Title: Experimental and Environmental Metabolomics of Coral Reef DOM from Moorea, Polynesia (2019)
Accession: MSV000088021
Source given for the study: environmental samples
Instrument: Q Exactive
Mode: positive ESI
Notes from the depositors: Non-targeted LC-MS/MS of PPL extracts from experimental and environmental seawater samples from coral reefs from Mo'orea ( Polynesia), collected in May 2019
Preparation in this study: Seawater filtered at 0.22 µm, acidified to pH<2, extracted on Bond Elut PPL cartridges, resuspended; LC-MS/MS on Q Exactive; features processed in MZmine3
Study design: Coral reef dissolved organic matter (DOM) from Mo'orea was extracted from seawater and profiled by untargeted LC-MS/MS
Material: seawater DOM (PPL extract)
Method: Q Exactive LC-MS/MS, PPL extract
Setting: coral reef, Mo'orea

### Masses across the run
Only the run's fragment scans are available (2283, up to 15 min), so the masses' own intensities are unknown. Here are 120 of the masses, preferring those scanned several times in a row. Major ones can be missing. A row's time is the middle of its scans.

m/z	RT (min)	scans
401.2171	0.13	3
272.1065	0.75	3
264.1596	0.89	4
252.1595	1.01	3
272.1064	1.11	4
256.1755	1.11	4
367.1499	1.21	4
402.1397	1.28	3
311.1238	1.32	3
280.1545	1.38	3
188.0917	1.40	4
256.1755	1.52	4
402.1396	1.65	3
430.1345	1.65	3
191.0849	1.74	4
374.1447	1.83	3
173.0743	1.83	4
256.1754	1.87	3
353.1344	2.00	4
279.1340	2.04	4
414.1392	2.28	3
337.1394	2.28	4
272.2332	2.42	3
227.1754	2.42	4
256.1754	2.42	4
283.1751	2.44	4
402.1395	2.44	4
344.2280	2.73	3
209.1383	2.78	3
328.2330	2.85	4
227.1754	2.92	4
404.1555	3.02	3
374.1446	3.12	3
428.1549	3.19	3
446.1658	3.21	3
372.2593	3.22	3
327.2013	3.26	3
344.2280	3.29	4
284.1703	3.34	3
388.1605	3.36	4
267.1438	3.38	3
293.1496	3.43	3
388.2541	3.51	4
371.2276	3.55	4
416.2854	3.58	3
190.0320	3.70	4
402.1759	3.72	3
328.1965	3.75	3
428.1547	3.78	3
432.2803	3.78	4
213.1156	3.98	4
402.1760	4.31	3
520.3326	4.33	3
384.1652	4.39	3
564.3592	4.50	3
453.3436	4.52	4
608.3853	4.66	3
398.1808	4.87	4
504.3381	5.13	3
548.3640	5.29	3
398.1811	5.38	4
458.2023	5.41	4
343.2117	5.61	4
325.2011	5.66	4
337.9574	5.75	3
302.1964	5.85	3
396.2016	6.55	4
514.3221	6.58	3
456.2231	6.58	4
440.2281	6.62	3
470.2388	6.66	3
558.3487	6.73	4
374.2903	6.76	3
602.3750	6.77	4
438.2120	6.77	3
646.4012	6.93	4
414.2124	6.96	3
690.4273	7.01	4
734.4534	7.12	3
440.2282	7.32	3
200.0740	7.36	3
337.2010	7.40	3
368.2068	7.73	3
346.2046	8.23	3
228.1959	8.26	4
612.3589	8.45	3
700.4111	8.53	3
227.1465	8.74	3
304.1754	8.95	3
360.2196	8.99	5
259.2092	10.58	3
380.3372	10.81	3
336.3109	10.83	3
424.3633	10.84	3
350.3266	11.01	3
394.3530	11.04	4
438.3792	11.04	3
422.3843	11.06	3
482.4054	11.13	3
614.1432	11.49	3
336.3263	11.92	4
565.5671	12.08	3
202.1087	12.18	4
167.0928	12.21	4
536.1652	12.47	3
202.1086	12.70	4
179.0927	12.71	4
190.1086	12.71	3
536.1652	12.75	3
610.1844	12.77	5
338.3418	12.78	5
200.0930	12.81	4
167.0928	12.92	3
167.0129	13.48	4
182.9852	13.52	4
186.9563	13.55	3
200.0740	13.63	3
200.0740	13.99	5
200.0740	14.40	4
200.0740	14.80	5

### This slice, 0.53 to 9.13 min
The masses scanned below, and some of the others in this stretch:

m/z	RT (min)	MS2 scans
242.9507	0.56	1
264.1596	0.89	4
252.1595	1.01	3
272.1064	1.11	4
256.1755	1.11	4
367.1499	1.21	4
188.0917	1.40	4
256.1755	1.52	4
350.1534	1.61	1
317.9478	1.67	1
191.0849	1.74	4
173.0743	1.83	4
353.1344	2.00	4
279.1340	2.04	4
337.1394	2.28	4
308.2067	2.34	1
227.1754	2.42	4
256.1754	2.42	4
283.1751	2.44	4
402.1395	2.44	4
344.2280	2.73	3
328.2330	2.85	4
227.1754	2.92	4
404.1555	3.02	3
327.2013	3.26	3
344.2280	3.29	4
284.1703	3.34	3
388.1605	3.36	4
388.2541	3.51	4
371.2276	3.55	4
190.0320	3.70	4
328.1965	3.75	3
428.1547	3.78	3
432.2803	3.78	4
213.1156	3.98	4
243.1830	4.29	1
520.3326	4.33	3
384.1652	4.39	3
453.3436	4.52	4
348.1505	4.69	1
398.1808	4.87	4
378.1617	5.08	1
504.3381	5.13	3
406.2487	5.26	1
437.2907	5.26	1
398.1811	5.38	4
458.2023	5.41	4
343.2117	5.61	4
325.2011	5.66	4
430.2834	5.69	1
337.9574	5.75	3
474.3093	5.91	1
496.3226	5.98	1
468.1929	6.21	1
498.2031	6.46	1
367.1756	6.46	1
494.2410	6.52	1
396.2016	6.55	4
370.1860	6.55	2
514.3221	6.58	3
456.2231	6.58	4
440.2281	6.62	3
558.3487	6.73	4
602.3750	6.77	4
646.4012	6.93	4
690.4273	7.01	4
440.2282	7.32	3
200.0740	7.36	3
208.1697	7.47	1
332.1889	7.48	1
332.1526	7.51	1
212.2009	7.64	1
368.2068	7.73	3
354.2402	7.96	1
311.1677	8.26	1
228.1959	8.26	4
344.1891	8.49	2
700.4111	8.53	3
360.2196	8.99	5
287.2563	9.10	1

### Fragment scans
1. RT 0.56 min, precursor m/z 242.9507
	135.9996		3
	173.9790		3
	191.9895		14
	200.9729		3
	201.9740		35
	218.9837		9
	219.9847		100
Likely inorganic or metal-containing ion.

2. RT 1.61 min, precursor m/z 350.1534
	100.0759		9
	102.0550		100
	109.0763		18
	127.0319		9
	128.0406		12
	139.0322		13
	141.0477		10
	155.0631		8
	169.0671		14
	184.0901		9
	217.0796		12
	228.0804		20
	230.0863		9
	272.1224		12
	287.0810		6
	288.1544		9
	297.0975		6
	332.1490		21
Tentative formulas, best first: C17H24N3O3S+ 0.59. Top candidate: [M+H]+ of C17H23N3O3S. Assuming C17H24N3O3S+: fragments: 272.1224 C15H18N3S+, 228.0804 C9H14N3O2S+, 217.0796 C12H13N2S+, 184.0901 C8H14N3S+, 155.0631 C7H11N2S+, 141.0477 C6H9N2S+, 139.0322 C6H7N2S+, 127.0319 C5H7N2S+, 109.0763 C6H9N2+, 102.0550 C4H8NO2+, 100.0759 C5H10NO+.

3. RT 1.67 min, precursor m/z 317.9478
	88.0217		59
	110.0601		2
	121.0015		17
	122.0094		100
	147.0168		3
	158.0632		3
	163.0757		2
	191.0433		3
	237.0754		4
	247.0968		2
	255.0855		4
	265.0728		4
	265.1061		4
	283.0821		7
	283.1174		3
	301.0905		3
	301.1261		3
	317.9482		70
No annotation.

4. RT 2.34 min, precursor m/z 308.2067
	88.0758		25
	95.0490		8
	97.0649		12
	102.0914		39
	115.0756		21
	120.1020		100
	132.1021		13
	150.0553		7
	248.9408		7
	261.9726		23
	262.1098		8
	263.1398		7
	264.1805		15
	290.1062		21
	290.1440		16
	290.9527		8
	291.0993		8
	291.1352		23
By mass alone: 132.1021 C6H14NO2+, 120.1020 C5H14NO2+, 115.0756 C6H11O2+, 102.0914 C5H12NO+, 97.0649 C6H9O+, 95.0490 C6H7O+, 88.0758 C4H10NO+. Tentative formulas, best first: C14H30NO6+ 0.43.

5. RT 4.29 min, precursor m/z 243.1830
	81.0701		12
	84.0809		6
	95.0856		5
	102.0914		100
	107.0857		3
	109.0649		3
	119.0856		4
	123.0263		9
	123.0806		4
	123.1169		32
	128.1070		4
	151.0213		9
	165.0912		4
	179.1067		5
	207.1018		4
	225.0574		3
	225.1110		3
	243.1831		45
By mass alone: 123.1169 C9H15+, 102.0914 C5H12NO+, 84.0809 C5H10N+, 81.0701 C6H9+.

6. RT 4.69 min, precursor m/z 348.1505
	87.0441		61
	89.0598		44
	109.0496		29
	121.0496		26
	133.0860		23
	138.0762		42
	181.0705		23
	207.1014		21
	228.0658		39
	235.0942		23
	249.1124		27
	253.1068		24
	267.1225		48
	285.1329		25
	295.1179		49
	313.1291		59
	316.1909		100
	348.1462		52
By mass alone: 133.0860 C6H13O3+, 121.0496 C4H9O4+, 109.0496 C3H9O4+, 89.0598 C4H9O2+, 87.0441 C4H7O2+. Often a marker: 133.0860 (polyethylene glycol unit), 89.0598 (polyethylene glycol unit); isomers are possible.

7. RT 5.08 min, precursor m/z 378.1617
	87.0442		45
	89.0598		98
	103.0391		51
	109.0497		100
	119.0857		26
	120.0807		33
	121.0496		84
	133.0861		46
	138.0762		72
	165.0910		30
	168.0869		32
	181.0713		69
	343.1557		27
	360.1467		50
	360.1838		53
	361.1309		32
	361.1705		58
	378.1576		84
By mass alone: 165.0910 C10H13O2+, 133.0861 C6H13O3+, 121.0496 C4H9O4+, 120.0807 C8H10N+, 119.0857 C9H11+, 109.0497 C3H9O4+, 103.0391 C4H7O3+, 89.0598 C4H9O2+, 87.0442 C4H7O2+. Often a marker: 133.0861 (polyethylene glycol unit), 120.0807 (phenylalanine immonium), 89.0598 (polyethylene glycol unit); isomers are possible. Tentative formulas, best first: C12H28NO12+ 0.15.

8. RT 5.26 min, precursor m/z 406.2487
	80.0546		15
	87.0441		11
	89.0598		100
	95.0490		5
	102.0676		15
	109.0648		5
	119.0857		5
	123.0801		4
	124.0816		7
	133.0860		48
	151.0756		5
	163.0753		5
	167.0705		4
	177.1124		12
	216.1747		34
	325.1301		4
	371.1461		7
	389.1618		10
By mass alone: 151.0756 C9H11O2+, 133.0860 C6H13O3+, 89.0598 C4H9O2+, 87.0441 C4H7O2+. Often a marker: 133.0860 (polyethylene glycol unit), 89.0598 (polyethylene glycol unit); isomers are possible.

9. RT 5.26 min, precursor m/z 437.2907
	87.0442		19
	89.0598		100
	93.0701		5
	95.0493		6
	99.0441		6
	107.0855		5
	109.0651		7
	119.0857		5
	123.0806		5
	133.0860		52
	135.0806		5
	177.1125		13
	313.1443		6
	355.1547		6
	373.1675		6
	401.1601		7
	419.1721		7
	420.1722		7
By mass alone: 133.0860 C6H13O3+, 119.0857 C9H11+, 109.0651 C7H9O+, 107.0855 C8H11+, 99.0441 C5H7O2+, 95.0493 C6H7O+, 89.0598 C4H9O2+, 87.0442 C4H7O2+. Often a marker: 133.0860 (polyethylene glycol unit), 89.0598 (polyethylene glycol unit); isomers are possible. Tentative formulas, best first: C25H41O6+ 0.27.

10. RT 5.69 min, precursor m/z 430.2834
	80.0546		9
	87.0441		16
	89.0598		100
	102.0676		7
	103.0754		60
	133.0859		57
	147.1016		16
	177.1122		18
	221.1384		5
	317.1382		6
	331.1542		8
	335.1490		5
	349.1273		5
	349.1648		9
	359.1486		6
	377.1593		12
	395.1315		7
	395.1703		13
By mass alone: 147.1016 C7H15O3+, 133.0859 C6H13O3+, 103.0754 C5H11O2+, 89.0598 C4H9O2+, 87.0441 C4H7O2+. Often a marker: 133.0859 (polyethylene glycol unit), 89.0598 (polyethylene glycol unit); isomers are possible.

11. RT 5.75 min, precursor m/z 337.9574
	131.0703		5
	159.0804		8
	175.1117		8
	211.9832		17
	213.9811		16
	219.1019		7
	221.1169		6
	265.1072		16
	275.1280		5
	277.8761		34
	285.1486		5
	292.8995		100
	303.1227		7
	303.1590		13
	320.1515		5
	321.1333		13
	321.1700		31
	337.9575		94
Losses from the precursor: C2H7N to 292.8995. By mass alone: 131.0703 C6H11O3+.

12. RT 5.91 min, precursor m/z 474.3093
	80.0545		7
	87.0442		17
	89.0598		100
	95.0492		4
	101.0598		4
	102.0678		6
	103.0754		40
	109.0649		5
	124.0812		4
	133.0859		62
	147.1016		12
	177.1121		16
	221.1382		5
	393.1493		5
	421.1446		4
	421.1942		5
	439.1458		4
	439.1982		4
By mass alone: 147.1016 C7H15O3+, 133.0859 C6H13O3+, 103.0754 C5H11O2+, 89.0598 C4H9O2+, 87.0442 C4H7O2+. Often a marker: 133.0859 (polyethylene glycol unit), 89.0598 (polyethylene glycol unit); isomers are possible.

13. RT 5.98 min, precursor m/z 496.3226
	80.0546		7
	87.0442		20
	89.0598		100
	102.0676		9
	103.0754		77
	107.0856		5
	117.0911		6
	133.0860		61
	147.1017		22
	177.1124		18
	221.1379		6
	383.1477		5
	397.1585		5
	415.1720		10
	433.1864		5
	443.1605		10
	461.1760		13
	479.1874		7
By mass alone: 147.1017 C7H15O3+, 133.0860 C6H13O3+, 117.0911 C6H13O2+, 103.0754 C5H11O2+, 89.0598 C4H9O2+, 87.0442 C4H7O2+. Often a marker: 133.0860 (polyethylene glycol unit), 89.0598 (polyethylene glycol unit); isomers are possible.

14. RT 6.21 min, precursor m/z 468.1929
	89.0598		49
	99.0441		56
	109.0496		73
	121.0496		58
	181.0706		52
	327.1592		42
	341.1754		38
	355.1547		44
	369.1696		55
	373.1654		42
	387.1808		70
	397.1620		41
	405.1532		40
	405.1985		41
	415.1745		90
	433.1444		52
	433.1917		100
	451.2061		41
By mass alone: 121.0496 C4H9O4+, 109.0496 C3H9O4+, 99.0441 C5H7O2+, 89.0598 C4H9O2+. Often a marker: 89.0598 (polyethylene glycol unit); isomers are possible.

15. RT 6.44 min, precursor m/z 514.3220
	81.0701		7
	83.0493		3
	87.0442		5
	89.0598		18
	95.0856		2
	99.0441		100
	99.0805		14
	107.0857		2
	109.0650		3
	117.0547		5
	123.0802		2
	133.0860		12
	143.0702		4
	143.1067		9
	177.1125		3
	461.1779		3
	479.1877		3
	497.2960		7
Ion C23H48NO11+, likely [M+NH4]+ of C23H44O11; structure open.
Assigned peaks: 497.2960: C23H45O11+ (NH3 lost); 143.1067: C8H15O2+; 133.0860: C6H13O3+; 117.0547: C5H9O3+; 99.0805: C6H11O+; 99.0441: C5H7O2+; 89.0598: C4H9O2+; 87.0442: C4H7O2+; 81.0701: C6H9+

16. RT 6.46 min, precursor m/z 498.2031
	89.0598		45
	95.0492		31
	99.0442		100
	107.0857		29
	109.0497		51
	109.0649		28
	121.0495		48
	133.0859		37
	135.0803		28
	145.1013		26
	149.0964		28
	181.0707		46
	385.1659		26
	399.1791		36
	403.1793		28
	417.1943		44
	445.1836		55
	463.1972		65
By mass alone: 149.0964 C10H13O+, 145.1013 C11H13+, 135.0803 C9H11O+, 133.0859 C6H13O3+, 121.0495 C4H9O4+, 109.0649 C7H9O+, 109.0497 C3H9O4+, 107.0857 C8H11+, 99.0442 C5H7O2+, 95.0492 C6H7O+, 89.0598 C4H9O2+. Often a marker: 133.0859 (polyethylene glycol unit), 89.0598 (polyethylene glycol unit); isomers are possible.

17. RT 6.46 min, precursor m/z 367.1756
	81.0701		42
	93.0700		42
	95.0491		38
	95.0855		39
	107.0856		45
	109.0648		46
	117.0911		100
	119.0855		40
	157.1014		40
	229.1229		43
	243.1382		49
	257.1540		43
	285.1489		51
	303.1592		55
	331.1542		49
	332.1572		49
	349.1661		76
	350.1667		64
Ion C19H27O7+, likely [M+H]+ of C19H26O7; structure open.
Assigned peaks: 331.1542: C19H23O5+ (2 H2O lost); 303.1592: C18H23O4+ (CH2O2 + H2O lost); 285.1489: C18H21O3+; 257.1540: C17H21O2+ (C2H6O5 lost); 243.1382: C16H19O2+ (C3H8O5 lost); 229.1229: C15H17O2+ (C4H10O5 lost); 157.1014: C12H13+; 119.0855: C9H11+; 117.0911: C6H13O2+; 109.0648: C7H9O+; 107.0856: C8H11+; 95.0855: C7H11+; 95.0491: C6H7O+; 93.0700: C7H9+; 81.0701: C6H9+

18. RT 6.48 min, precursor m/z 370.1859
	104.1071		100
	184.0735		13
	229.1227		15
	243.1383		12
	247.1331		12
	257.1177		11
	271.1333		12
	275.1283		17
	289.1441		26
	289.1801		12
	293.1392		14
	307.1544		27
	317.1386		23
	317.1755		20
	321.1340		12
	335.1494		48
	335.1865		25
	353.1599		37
Ion formula C18H28NO7+; adduct and structure open.
Assigned peaks: 353.1599: C18H25O7+ (NH3 lost); 335.1494: C18H23O6+ (H2O + NH3 lost); 321.1340: C17H21O6+; 317.1386: C18H21O5+ (2 H2O + NH3 lost); 307.1544: C17H23O5+ (CH5NO2 lost); 293.1392: C16H21O5+ (C2H7NO2 lost); 289.1441: C17H21O4+; 275.1283: C16H19O4+; 271.1333: C17H19O3+; 257.1177: C16H17O3+; 247.1331: C15H19O3+ (C3H9NO4 lost); 243.1383: C16H19O2+; 229.1227: C15H17O2+

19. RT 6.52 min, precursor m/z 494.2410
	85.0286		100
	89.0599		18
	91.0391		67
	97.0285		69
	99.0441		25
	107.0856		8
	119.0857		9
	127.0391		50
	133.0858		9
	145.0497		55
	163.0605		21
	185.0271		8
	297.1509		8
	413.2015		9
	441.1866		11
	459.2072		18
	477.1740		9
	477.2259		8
Ion C22H40NO9S+, likely [M+NH4]+ of C22H36O9S; structure open. A better scan would help confirm this.
Assigned peaks: 185.0271: C8H9O3S+; 163.0605: C6H11O5+; 145.0497: C6H9O4+; 133.0858: C6H13O3+; 127.0391: C6H7O3+; 119.0857: C9H11+; 107.0856: C8H11+; 99.0441: C5H7O2+; 97.0285: C5H5O2+; 91.0391: C3H7O3+; 89.0599: C4H9O2+; 85.0286: C4H5O2+

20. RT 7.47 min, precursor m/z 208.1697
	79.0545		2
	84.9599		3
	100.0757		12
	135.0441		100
Best ion formula, uncertain: C13H22NO+.

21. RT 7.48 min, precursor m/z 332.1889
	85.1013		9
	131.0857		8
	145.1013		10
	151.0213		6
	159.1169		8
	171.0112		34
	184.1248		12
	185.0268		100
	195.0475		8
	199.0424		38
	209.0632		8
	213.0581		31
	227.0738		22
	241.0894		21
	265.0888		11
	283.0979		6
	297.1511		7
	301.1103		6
Best ion formula, uncertain: C16H30NO4S+. Much of the strong signal is not assigned to this ion.

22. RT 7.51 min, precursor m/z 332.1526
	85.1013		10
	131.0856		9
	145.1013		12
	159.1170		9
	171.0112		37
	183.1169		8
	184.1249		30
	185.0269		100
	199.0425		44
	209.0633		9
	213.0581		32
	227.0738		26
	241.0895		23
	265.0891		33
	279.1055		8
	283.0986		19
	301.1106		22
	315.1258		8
Ion C15H26NO5S+, likely [M+NH4]+ of C15H22O5S; structure open.
Assigned peaks: 315.1258: C15H23O5S+ (NH3 lost); 301.1106: C14H21O5S+ (CH5N lost); 279.1055: C15H19O3S+ (2 H2O + NH3 lost); 265.0891: C14H17O3S+; 241.0895: C12H17O3S+ (C3H9NO2 lost); 227.0738: C11H15O3S+ (C4H11NO2 lost); 213.0581: C10H13O3S+ (C5H13NO2 lost); 199.0425: C9H11O3S+ (C6H15NO2 lost); 185.0269: C8H9O3S+ (C7H17NO2 lost); 184.1249: C14H16+•; 183.1169: C14H15+; 171.0112: C7H7O3S+ (C8H19NO2 lost); 159.1170: C12H15+; 145.1013: C11H13+; 131.0856: C10H11+; 85.1013: C6H13+

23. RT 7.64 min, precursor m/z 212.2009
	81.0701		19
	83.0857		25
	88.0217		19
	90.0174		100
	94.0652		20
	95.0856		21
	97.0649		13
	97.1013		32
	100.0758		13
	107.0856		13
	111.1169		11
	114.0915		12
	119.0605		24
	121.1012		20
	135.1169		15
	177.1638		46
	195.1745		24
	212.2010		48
Ion formula C13H26NO+; adduct and structure open.
Assigned peaks: 212.2010: C13H26NO+ precursor; 195.1745: C13H23O+ (NH3 lost); 177.1638: C13H21+ (H2O + NH3 lost); 135.1169: C10H15+; 114.0915: C6H12NO+ (C7H14 lost); 111.1169: C8H15+ (C5H11NO lost); 107.0856: C8H11+; 100.0758: C5H10NO+ (C8H16 lost); 97.1013: C7H13+ (C6H13NO lost); 97.0649: C6H9O+ (C7H17N lost); 95.0856: C7H11+ (C6H15NO lost); 94.0652: C6H8N+; 83.0857: C6H11+ (C7H15NO lost); 81.0701: C6H9+ (C7H17NO lost)

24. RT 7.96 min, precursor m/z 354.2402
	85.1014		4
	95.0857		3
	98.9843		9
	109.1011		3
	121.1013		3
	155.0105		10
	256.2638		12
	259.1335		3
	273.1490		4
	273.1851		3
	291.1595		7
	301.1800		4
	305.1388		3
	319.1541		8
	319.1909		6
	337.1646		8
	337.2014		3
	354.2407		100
Probably not a sample metabolite as such: calcium adduct ion, CaC15H37N3O2Na+.

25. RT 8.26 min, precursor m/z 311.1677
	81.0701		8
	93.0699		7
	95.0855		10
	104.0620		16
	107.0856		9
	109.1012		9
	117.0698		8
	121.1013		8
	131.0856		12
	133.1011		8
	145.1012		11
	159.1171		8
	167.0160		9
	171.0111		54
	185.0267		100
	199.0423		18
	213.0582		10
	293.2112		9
Tentative formulas, best first: C17H27O3S+ 0.87. Assuming C17H27O3S+: fragments: 213.0582 C10H13O3S+, 199.0423 C9H11O3S+, 185.0267 C8H9O3S+, 171.0111 C7H7O3S+, 167.0160 C8H7O2S+, 159.1171 C12H15+, 145.1012 C11H13+, 133.1011 C10H13+, 131.0856 C10H11+, 121.1013 C9H13+, 117.0698 C9H9+, 109.1012 C8H13+, 107.0856 C8H11+, 95.0855 C7H11+, 93.0699 C7H9+, 81.0701 C6H9+.

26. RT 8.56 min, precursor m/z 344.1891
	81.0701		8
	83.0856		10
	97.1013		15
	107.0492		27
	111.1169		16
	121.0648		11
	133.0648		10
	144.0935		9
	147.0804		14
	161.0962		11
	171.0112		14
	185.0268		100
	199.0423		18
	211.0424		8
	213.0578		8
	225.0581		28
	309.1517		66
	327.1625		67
Ion C17H30NO4S+, likely [M+NH4]+ of C17H26O4S; structure open.
Assigned peaks: 327.1625: C17H27O4S+ (NH3 lost); 309.1517: C17H25O3S+ (H2O + NH3 lost); 213.0578: C10H13O3S+ (C7H17NO lost); 199.0423: C9H11O3S+ (C8H19NO lost); 185.0268: C8H9O3S+ (C9H21NO lost); 171.0112: C7H7O3S+ (C10H23NO lost); 161.0962: C11H13O+; 147.0804: C10H11O+; 133.0648: C9H9O+; 121.0648: C8H9O+; 111.1169: C8H15+; 107.0492: C7H7O+; 97.1013: C7H13+; 83.0856: C6H11+; 81.0701: C6H9+

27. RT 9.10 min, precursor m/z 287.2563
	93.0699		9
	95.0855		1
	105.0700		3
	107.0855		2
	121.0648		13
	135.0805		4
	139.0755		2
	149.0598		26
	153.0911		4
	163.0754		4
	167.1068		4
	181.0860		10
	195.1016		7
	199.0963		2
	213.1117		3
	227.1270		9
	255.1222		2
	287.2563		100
Not annotated.

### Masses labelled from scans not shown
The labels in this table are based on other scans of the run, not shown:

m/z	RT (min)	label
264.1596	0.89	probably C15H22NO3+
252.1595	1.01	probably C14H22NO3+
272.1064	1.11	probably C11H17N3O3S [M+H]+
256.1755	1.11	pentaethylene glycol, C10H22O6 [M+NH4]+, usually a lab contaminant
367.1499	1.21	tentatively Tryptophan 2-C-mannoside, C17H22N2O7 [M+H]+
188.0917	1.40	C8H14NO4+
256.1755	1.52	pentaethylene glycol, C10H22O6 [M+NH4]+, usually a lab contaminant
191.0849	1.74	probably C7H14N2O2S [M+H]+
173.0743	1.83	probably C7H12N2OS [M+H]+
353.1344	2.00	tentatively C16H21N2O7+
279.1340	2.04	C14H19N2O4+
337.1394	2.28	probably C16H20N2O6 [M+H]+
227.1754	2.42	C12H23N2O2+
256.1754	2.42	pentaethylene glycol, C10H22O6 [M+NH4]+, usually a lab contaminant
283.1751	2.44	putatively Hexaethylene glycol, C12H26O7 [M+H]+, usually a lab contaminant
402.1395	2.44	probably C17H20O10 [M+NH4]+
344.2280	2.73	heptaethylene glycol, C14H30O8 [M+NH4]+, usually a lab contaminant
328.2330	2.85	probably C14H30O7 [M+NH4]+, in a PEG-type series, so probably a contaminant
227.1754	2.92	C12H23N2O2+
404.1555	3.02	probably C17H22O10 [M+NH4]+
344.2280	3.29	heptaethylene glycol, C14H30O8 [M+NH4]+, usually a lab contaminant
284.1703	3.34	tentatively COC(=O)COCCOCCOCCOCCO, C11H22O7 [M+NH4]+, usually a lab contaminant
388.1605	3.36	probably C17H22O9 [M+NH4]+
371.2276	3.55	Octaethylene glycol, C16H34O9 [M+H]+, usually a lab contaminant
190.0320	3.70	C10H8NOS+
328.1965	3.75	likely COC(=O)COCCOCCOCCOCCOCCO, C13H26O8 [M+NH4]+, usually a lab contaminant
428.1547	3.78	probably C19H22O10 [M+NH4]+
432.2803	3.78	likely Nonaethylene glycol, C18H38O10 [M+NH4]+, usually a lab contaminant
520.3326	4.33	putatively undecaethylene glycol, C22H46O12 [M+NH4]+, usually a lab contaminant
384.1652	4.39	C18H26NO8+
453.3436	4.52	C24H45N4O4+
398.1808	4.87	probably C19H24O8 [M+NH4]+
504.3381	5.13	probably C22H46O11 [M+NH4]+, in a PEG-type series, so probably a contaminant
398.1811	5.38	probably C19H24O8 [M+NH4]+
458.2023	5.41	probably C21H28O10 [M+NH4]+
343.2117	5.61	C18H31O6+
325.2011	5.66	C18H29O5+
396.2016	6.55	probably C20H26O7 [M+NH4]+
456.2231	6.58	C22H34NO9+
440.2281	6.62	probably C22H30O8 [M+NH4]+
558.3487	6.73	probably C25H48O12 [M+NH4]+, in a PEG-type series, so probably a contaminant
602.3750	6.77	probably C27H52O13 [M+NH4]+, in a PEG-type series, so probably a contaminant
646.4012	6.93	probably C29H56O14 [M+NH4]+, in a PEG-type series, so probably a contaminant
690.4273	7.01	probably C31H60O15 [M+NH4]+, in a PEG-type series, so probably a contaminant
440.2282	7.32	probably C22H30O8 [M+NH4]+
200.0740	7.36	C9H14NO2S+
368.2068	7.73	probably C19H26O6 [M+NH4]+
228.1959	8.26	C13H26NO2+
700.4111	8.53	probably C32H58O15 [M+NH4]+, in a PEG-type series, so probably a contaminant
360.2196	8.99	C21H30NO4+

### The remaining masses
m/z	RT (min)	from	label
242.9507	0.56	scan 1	probably an inorganic or metal-containing ion
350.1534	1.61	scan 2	no label
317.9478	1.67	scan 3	no label
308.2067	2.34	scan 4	no label
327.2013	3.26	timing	probably [M+H]+ of the molecule that gives 344.2280 (heptaethylene glycol), usually a lab contaminant
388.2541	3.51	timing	probably [M+NH4]+ of the molecule that gives 371.2276 (Octaethylene glycol), usually a lab contaminant
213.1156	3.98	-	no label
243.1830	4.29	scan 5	no label
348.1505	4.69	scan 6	no label
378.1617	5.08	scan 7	no label
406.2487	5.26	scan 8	no label
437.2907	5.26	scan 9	no label
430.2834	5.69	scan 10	no label
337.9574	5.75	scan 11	no label
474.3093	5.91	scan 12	no label
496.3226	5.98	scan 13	no label
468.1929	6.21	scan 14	no label
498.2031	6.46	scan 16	no label
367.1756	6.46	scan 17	probably C19H26O7 [M+H]+
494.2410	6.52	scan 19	probably C22H36O9S [M+NH4]+
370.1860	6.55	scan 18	C18H28NO7+
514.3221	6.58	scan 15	probably C23H44O11 [M+NH4]+, in a PEG-type series, so probably a contaminant
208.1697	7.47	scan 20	tentatively C13H22NO+
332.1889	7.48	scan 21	tentatively C16H30NO4S+ (the spectrum may be mixed)
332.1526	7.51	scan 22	probably C15H22O5S [M+NH4]+
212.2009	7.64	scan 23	C13H26NO+
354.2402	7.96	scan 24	probably a calcium adduct ion
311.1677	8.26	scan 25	no label
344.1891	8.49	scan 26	probably C17H26O4S [M+NH4]+
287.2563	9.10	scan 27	no label

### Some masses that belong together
- At 3.29 min, 2 masses probably come from one molecule, heptaethylene glycol (C14H30O8), usually a lab contaminant: 344.2280 [M+NH4]+ and 327.2013 [M+H]+.
- At 3.55 min, 2 masses probably come from one molecule, Octaethylene glycol (C16H34O9), usually a lab contaminant: 371.2276 [M+H]+ and 388.2541 [M+NH4]+.